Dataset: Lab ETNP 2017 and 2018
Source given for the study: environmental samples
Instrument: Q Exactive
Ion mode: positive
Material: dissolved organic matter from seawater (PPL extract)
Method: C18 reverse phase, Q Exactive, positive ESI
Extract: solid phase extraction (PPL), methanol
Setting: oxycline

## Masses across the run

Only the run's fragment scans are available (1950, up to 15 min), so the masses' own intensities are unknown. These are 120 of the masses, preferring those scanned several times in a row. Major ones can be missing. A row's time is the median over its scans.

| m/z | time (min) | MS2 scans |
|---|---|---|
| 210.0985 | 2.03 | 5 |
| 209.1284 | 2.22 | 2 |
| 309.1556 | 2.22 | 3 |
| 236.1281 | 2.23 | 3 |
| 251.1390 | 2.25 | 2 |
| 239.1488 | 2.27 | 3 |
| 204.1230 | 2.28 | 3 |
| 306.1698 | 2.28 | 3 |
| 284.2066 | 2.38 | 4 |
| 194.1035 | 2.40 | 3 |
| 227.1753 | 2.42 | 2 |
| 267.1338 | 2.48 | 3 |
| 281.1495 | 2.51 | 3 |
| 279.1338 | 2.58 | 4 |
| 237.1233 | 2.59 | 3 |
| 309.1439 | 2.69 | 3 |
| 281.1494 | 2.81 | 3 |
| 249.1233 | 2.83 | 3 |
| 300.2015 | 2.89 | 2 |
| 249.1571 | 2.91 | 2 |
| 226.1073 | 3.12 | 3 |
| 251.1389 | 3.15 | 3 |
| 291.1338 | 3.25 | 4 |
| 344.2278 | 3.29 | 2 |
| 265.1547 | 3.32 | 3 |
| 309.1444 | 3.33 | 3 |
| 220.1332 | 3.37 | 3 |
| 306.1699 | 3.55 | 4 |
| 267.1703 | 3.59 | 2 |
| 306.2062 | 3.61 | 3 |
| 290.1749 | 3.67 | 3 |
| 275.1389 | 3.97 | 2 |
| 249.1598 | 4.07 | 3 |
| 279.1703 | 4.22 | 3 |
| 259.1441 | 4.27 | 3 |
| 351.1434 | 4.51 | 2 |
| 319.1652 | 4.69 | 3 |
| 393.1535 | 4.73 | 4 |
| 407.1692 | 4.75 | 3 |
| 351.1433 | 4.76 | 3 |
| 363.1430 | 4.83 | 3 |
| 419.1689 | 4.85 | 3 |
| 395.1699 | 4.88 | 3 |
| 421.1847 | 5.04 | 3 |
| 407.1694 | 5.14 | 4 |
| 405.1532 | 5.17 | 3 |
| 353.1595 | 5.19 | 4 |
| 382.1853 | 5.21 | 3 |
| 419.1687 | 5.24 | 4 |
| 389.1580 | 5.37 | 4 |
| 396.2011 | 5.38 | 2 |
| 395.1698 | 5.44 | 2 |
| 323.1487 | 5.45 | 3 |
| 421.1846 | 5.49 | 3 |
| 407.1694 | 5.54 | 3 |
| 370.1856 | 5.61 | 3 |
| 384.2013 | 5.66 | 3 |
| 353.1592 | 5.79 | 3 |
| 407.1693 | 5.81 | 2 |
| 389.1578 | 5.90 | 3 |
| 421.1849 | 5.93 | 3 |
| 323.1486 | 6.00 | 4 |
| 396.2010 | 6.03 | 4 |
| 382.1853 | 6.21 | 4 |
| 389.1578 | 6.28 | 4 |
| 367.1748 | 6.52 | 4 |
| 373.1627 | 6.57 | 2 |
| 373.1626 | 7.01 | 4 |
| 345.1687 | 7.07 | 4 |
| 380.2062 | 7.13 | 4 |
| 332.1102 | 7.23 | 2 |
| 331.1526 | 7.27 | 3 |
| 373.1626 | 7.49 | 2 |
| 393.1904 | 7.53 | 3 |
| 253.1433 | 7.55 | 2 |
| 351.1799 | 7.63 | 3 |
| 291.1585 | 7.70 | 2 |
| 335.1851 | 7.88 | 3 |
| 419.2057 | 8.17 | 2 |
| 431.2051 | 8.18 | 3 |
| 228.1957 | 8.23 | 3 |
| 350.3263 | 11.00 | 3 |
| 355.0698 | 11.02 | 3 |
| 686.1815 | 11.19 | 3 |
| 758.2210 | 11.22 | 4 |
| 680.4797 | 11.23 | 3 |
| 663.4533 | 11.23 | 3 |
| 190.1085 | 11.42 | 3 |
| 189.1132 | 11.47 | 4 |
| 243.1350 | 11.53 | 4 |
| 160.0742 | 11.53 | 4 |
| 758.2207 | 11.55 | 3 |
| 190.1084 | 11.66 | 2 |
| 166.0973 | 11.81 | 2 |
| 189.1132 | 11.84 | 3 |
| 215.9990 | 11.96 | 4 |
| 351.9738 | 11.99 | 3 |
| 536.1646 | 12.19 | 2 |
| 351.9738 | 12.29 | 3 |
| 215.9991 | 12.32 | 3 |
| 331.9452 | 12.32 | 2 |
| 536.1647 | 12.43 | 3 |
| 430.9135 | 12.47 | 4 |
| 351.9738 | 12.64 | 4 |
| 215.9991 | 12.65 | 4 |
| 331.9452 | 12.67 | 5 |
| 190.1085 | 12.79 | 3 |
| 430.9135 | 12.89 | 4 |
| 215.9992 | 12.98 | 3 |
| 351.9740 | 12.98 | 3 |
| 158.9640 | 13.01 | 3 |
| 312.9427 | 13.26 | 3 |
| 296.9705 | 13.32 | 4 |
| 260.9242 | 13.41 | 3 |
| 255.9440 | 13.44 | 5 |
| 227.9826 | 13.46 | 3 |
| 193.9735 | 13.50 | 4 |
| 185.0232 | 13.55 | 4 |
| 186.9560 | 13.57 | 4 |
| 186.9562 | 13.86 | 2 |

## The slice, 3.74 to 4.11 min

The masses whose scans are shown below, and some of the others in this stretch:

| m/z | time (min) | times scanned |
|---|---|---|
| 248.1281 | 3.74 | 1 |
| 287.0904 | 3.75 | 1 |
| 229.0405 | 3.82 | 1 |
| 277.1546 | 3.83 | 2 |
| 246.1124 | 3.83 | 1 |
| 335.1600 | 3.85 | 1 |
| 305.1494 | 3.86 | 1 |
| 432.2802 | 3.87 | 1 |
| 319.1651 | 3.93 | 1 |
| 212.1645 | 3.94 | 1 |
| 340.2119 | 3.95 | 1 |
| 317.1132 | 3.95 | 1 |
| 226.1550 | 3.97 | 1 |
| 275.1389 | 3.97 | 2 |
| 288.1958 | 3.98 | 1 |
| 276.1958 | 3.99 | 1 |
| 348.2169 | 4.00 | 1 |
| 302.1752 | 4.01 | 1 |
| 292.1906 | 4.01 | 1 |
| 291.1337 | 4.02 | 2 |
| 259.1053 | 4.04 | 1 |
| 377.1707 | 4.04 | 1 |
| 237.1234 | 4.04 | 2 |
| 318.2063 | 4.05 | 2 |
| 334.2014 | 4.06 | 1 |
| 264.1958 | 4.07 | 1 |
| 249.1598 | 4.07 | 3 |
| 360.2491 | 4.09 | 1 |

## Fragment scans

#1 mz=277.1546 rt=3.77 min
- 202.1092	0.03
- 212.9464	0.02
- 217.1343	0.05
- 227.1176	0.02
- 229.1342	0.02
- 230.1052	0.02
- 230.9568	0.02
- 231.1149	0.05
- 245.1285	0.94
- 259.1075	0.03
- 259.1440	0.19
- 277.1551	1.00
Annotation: Ion formula probably C15H21N2O3+.
Fragment ions: 277.1551 = precursor; 259.1440 = C15H19N2O2+ loss of H2O; 245.1285 = C14H17N2O2+ loss of CH4O; 217.1343 = C13H17N2O+ loss of C2H4O2
Chance of each structure for C15H20N2O3 [M+H]+: COC12ONC(c3ccccc3O)C1N1CCC2CC1: 18%; other: 82%

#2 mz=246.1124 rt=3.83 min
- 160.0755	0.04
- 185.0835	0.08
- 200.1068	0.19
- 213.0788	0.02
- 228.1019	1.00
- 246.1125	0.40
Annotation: The ion is C14H16NO3+.
Fragment ions: 246.1125 = precursor; 228.1019 = C14H14NO2+ loss of H2O; 200.1068 = C13H14NO+ loss of CH2O2; 160.0755 = C10H10NO+ loss of C4H6O2

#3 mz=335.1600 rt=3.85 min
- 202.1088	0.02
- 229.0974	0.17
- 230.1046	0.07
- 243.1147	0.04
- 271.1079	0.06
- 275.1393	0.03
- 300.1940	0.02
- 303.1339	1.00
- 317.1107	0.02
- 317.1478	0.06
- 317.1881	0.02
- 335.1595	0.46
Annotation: The ion is C17H23N2O5+.
Fragment ions: 335.1595 = precursor; 303.1339 = C16H19N2O4+ loss of CH4O; 271.1079 = C15H15N2O3+; 229.0974 = C13H13N2O2+ loss of C4H10O3

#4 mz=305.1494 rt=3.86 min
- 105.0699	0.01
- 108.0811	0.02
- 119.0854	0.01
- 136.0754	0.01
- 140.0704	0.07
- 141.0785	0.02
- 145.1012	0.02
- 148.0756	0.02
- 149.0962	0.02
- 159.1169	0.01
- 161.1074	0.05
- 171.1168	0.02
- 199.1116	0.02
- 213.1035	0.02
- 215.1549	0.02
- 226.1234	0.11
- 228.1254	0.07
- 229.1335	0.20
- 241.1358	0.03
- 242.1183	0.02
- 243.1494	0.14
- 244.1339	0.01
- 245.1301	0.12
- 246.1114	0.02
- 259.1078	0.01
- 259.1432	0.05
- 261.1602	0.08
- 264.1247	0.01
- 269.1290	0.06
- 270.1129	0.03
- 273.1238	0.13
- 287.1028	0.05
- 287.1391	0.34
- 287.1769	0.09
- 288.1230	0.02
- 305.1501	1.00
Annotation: Likely formula C16H20N2O4 ([M+H]+, ion C16H21N2O4+).
Fragment ions: 305.1501 = precursor; 288.1230 = C16H18NO4+ loss of NH3; 287.1391 = C16H19N2O3+ loss of H2O; 273.1238 = C15H17N2O3+ loss of CH4O; 270.1129 = C16H16NO3+ loss of H2O + NH3; 269.1290 = C16H17N2O2+ loss of 2 H2O; 261.1602 = C15H21N2O2+ loss of CO2; 259.1432 = C15H19N2O2+ loss of CH2O2; 259.1078 = C14H15N2O3+ loss of C2H6O; 244.1339 = C15H18NO2+ loss of CH3NO2; 243.1494 = C15H19N2O+ loss of CH2O3; 242.1183 = C15H16NO2+ loss of CH5NO2; 229.1335 = C14H17N2O+ loss of C2H4O3; 228.1254 = C14H16N2O+•; 226.1234 = C15H16NO+ loss of CH5NO3; 215.1549 = C14H19N2+ loss of C2H2O4; 199.1116 = C14H15O+ loss of C2H6N2O3; 171.1168 = C13H15+ loss of C3H6N2O4; 161.1074 = C10H13N2+ loss of C6H8O4; 159.1169 = C12H15+ loss of C4H6N2O4; 149.0962 = C10H13O+ loss of C6H8N2O3; 148.0756 = C9H10NO+ loss of C7H11NO3; 145.1012 = C11H13+ loss of C5H8N2O4; 140.0704 = C7H10NO2+ loss of C9H11NO2; 136.0754 = C8H10NO+ loss of C8H11NO3; 119.0854 = C9H11+ loss of C7H10N2O4; 108.0811 = C7H10N+ loss of C9H11NO4

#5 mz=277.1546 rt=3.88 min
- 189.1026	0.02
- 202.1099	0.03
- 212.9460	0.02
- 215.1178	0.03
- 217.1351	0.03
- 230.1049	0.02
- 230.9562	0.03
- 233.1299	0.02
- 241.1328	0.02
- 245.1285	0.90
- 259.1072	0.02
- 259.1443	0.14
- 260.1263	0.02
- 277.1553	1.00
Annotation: Ion formula probably C15H21N2O3+.
Fragment ions: 277.1553 = precursor; 259.1443 = C15H19N2O2+ loss of H2O; 245.1285 = C14H17N2O2+ loss of CH4O
Chance of each structure for C15H20N2O3 [M+H]+: COC12ONC(c3ccccc3O)C1N1CCC2CC1: 18%; other: 82%

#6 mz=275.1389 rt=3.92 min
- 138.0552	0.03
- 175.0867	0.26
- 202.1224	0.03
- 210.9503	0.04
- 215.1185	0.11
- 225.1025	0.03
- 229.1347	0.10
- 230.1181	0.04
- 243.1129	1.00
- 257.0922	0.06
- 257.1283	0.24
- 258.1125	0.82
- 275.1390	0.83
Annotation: The ion is C15H19N2O3+.
Fragment ions: 275.1390 = precursor; 258.1125 = C15H16NO3+ loss of NH3; 257.1283 = C15H17N2O2+ loss of H2O; 243.1129 = C14H15N2O2+ loss of CH4O; 230.1181 = C14H16NO2+ loss of CH3NO; 215.1185 = C13H15N2O+ loss of C2H4O2; 175.0867 = C10H11N2O+ loss of C5H8O2

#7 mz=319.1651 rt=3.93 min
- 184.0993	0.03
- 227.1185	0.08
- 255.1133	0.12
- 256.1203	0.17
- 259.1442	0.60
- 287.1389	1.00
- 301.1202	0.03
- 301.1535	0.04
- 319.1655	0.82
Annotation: Likely formula C17H22N2O4 ([M+H]+, ion C17H23N2O4+).
Fragment ions: 319.1655 = precursor; 287.1389 = C16H19N2O3+ loss of CH4O; 259.1442 = C15H19N2O2+ loss of C2H4O2; 256.1203 = C15H16N2O2+•; 255.1133 = C15H15N2O2+; 227.1185 = C14H15N2O+ loss of C3H8O3

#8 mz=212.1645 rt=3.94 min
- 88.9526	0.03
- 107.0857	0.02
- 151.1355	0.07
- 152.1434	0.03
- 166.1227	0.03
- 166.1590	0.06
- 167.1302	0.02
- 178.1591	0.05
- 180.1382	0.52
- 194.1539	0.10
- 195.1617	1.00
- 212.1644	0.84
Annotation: The ion is C12H22NO2+.
Fragment ions: 212.1644 = precursor; 194.1539 = C12H20NO+ loss of H2O; 180.1382 = C11H18NO+ loss of CH4O; 166.1590 = C11H20N+ loss of CH2O2

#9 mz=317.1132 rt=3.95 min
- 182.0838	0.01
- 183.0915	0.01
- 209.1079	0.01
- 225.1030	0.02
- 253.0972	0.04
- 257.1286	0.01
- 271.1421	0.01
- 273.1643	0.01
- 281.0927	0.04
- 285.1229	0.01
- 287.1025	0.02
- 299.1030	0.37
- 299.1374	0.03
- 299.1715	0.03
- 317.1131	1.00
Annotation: Likely formula C16H16N2O5 ([M+H]+, ion C16H17N2O5+).
Fragment ions: 317.1131 = precursor; 299.1030 = C16H15N2O4+ loss of H2O; 287.1025 = C15H15N2O4+ loss of CH2O; 281.0927 = C16H13N2O3+ loss of 2 H2O; 253.0972 = C15H13N2O2+ loss of CH2O2 + H2O; 225.1030 = C14H13N2O+ loss of C2H4O4

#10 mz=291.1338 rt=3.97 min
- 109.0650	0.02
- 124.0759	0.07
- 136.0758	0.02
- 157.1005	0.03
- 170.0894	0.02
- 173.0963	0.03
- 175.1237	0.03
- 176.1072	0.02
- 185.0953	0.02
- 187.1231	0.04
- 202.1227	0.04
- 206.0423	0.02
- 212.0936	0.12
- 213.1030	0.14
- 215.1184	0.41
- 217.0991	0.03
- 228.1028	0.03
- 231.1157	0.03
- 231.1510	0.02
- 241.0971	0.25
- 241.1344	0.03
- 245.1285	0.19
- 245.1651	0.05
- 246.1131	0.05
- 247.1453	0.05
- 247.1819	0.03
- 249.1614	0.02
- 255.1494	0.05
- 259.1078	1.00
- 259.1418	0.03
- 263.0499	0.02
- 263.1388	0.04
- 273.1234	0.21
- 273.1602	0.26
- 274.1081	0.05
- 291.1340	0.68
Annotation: Likely formula C15H18N2O4 ([M+H]+, ion C15H19N2O4+).
Fragment ions: 291.1340 = precursor; 274.1081 = C15H16NO4+ loss of NH3; 273.1234 = C15H17N2O3+ loss of H2O; 263.1388 = C14H19N2O3+ loss of CO; 259.1078 = C14H15N2O3+ loss of CH4O; 246.1131 = C14H16NO3+ loss of CH3NO; 245.1285 = C14H17N2O2+ loss of CH2O2; 241.0971 = C14H13N2O2+; 215.1184 = C13H15N2O+ loss of C2H4O3; 213.1030 = C13H13N2O+ loss of C2H6O3; 212.0936 = C13H12N2O+•; 202.1227 = C13H16NO+ loss of C2H3NO3; 124.0759 = C7H10NO+ loss of C8H9NO3

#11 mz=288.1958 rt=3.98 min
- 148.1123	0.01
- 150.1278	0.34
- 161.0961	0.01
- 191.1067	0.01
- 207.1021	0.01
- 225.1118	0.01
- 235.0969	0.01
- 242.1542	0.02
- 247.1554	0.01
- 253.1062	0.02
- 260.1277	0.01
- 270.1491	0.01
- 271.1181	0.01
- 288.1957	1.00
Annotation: The ion is C18H26NO2+.
Fragment ions: 288.1957 = precursor; 242.1542 = C16H20NO+ loss of C2H6O; 150.1278 = C10H16N+ loss of C8H10O2

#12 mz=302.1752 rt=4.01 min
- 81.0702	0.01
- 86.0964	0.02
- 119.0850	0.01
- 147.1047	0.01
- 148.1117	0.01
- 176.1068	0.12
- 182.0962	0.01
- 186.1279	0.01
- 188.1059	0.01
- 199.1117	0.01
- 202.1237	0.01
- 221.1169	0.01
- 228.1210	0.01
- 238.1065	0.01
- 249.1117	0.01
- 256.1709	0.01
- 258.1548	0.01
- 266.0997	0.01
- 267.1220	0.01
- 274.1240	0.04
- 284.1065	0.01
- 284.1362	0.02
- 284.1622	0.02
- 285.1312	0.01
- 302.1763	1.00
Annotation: The ion is C18H24NO3+.
Fragment ions: 302.1763 = precursor; 221.1169 = C13H17O3+ loss of C5H7N; 199.1117 = C14H15O+ loss of C4H9NO2; 186.1279 = C13H16N+ loss of C5H8O3; 182.0962 = C13H12N+ loss of C5H12O3; 176.1068 = C11H14NO+ loss of C7H10O2; 148.1117 = C10H14N+ loss of C8H10O3; 119.0850 = C9H11+ loss of C9H13NO3; 86.0964 = C5H12N+; 81.0702 = C6H9+

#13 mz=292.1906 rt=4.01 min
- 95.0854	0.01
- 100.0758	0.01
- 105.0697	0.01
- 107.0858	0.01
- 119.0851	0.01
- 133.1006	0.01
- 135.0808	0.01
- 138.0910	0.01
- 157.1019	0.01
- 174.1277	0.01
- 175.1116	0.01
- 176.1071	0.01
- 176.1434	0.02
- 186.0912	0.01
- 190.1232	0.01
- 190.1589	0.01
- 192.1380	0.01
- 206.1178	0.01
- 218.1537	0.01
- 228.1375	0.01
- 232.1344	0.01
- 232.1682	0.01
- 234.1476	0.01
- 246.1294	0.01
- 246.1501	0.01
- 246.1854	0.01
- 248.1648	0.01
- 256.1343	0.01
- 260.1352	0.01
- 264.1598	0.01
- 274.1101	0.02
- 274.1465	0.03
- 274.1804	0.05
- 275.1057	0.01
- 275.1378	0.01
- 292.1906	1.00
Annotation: The ion is C17H26NO3+.
Fragment ions: 292.1906 = precursor; 274.1804 = C17H24NO2+ loss of H2O; 264.1598 = C15H22NO3+ loss of C2H4; 248.1648 = C15H22NO2+ loss of C2H4O; 246.1854 = C16H24NO+ loss of CH2O2; 228.1375 = C15H18NO+; 218.1537 = C14H20NO+ loss of C3H6O2; 206.1178 = C12H16NO2+ loss of C5H10O; 192.1380 = C12H18NO+ loss of C5H8O2; 190.1589 = C13H20N+ loss of C4H6O3; 190.1232 = C12H16NO+ loss of C5H10O2; 176.1434 = C12H18N+ loss of C5H8O3; 176.1071 = C11H14NO+ loss of C6H12O2; 175.1116 = C12H15O+ loss of C5H11NO2; 174.1277 = C12H16N+ loss of C5H10O3; 157.1019 = C12H13+ loss of C5H13NO3; 138.0910 = C8H12NO+ loss of C9H14O2; 135.0808 = C9H11O+ loss of C8H15NO2; 133.1006 = C10H13+ loss of C7H13NO3; 119.0851 = C9H11+ loss of C8H15NO3; 107.0858 = C8H11+ loss of C9H15NO3; 105.0697 = C8H9+ loss of C9H17NO3; 100.0758 = C5H10NO+ loss of C12H16O2; 95.0854 = C7H11+ loss of C10H15NO3
Chance of each structure for C17H25NO3 [M+H]+: CCC1C2CCCC(=O)N3CCC(C4C(C)C(=O)OC14)C23: 19%; CC1CC(=O)C23CCCN4CCCC2(C4)C(=O)CC3C1O: 7%; CC1CC2C(O)C3OC4(C1)OC1CCN5CCCC24C13C5: 7%; CC1CC(=O)C23CCCN4CC(O)CC2(C4)C(=O)CC3C1: 6%; other: 61%

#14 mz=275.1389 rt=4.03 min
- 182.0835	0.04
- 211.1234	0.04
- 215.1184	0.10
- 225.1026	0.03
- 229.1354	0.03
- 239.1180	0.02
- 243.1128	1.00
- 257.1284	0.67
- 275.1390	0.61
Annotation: The ion is C15H19N2O3+.
Fragment ions: 275.1390 = precursor; 257.1284 = C15H17N2O2+ loss of H2O; 243.1128 = C14H15N2O2+ loss of CH4O; 215.1184 = C13H15N2O+ loss of C2H4O2

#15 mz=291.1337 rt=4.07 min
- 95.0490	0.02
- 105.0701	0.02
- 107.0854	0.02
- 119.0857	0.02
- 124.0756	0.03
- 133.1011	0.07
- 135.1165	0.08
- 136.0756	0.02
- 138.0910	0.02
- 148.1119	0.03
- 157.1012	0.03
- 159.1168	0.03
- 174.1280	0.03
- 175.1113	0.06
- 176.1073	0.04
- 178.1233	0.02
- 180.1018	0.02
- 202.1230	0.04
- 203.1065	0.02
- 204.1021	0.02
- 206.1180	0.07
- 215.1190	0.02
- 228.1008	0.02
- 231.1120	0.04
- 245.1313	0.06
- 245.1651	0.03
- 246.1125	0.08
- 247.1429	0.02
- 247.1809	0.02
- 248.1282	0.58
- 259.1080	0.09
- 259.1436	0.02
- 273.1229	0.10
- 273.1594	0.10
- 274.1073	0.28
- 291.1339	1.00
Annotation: Likely formula C15H18N2O4 ([M+H]+, ion C15H19N2O4+).
Fragment ions: 291.1339 = precursor; 274.1073 = C15H16NO4+ loss of NH3; 273.1229 = C15H17N2O3+ loss of H2O; 259.1080 = C14H15N2O3+ loss of CH4O; 248.1282 = C14H18NO3+ loss of HNCO; 246.1125 = C14H16NO3+ loss of CH3NO; 231.1120 = C13H15N2O2+ loss of C2H4O2; 206.1180 = C12H16NO2+ loss of C3H3NO2; 202.1230 = C13H16NO+ loss of C2H3NO3; 176.1073 = C11H14NO+ loss of C4H5NO3; 175.1113 = C12H15O+ loss of C3H4N2O3; 174.1280 = C12H16N+ loss of C3H3NO4; 159.1168 = C12H15+ loss of C3H4N2O4; 157.1012 = C12H13+ loss of C3H6N2O4; 148.1119 = C10H14N+ loss of C5H5NO4; 135.1165 = C10H15+ loss of C5H4N2O4; 133.1011 = C10H13+ loss of C5H6N2O4; 124.0756 = C7H10NO+ loss of C8H9NO3

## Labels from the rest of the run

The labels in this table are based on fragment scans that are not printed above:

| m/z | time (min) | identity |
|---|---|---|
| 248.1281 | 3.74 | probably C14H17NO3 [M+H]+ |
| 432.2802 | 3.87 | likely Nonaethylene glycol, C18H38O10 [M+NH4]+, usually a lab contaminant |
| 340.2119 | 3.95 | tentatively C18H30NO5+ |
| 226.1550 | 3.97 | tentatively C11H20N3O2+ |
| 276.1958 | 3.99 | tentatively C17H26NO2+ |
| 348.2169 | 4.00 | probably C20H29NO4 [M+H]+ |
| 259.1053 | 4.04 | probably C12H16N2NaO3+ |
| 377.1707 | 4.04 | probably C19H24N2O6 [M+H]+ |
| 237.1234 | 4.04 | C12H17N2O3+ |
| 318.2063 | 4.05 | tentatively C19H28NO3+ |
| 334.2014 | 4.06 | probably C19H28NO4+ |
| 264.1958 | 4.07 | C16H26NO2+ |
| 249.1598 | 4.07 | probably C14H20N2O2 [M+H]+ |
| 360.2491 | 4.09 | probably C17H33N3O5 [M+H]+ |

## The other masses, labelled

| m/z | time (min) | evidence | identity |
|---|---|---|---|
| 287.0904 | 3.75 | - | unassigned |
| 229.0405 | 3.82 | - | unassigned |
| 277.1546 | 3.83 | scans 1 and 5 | tentatively C15H21N2O3+ |
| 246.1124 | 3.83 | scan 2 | C14H16NO3+ |
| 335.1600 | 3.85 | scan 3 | C17H23N2O5+ |
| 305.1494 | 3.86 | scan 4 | probably C16H20N2O4 [M+H]+ |
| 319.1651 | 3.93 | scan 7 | probably C17H22N2O4 [M+H]+ |
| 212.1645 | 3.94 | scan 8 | C12H22NO2+ |
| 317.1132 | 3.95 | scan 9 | probably C16H16N2O5 [M+H]+ |
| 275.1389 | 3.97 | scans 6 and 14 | C15H19N2O3+ |
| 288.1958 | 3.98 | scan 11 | C18H26NO2+ |
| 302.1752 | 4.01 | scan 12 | C18H24NO3+ |
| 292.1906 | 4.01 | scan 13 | C17H26NO3+ |
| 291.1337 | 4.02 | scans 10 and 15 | probably C15H18N2O4 [M+H]+ |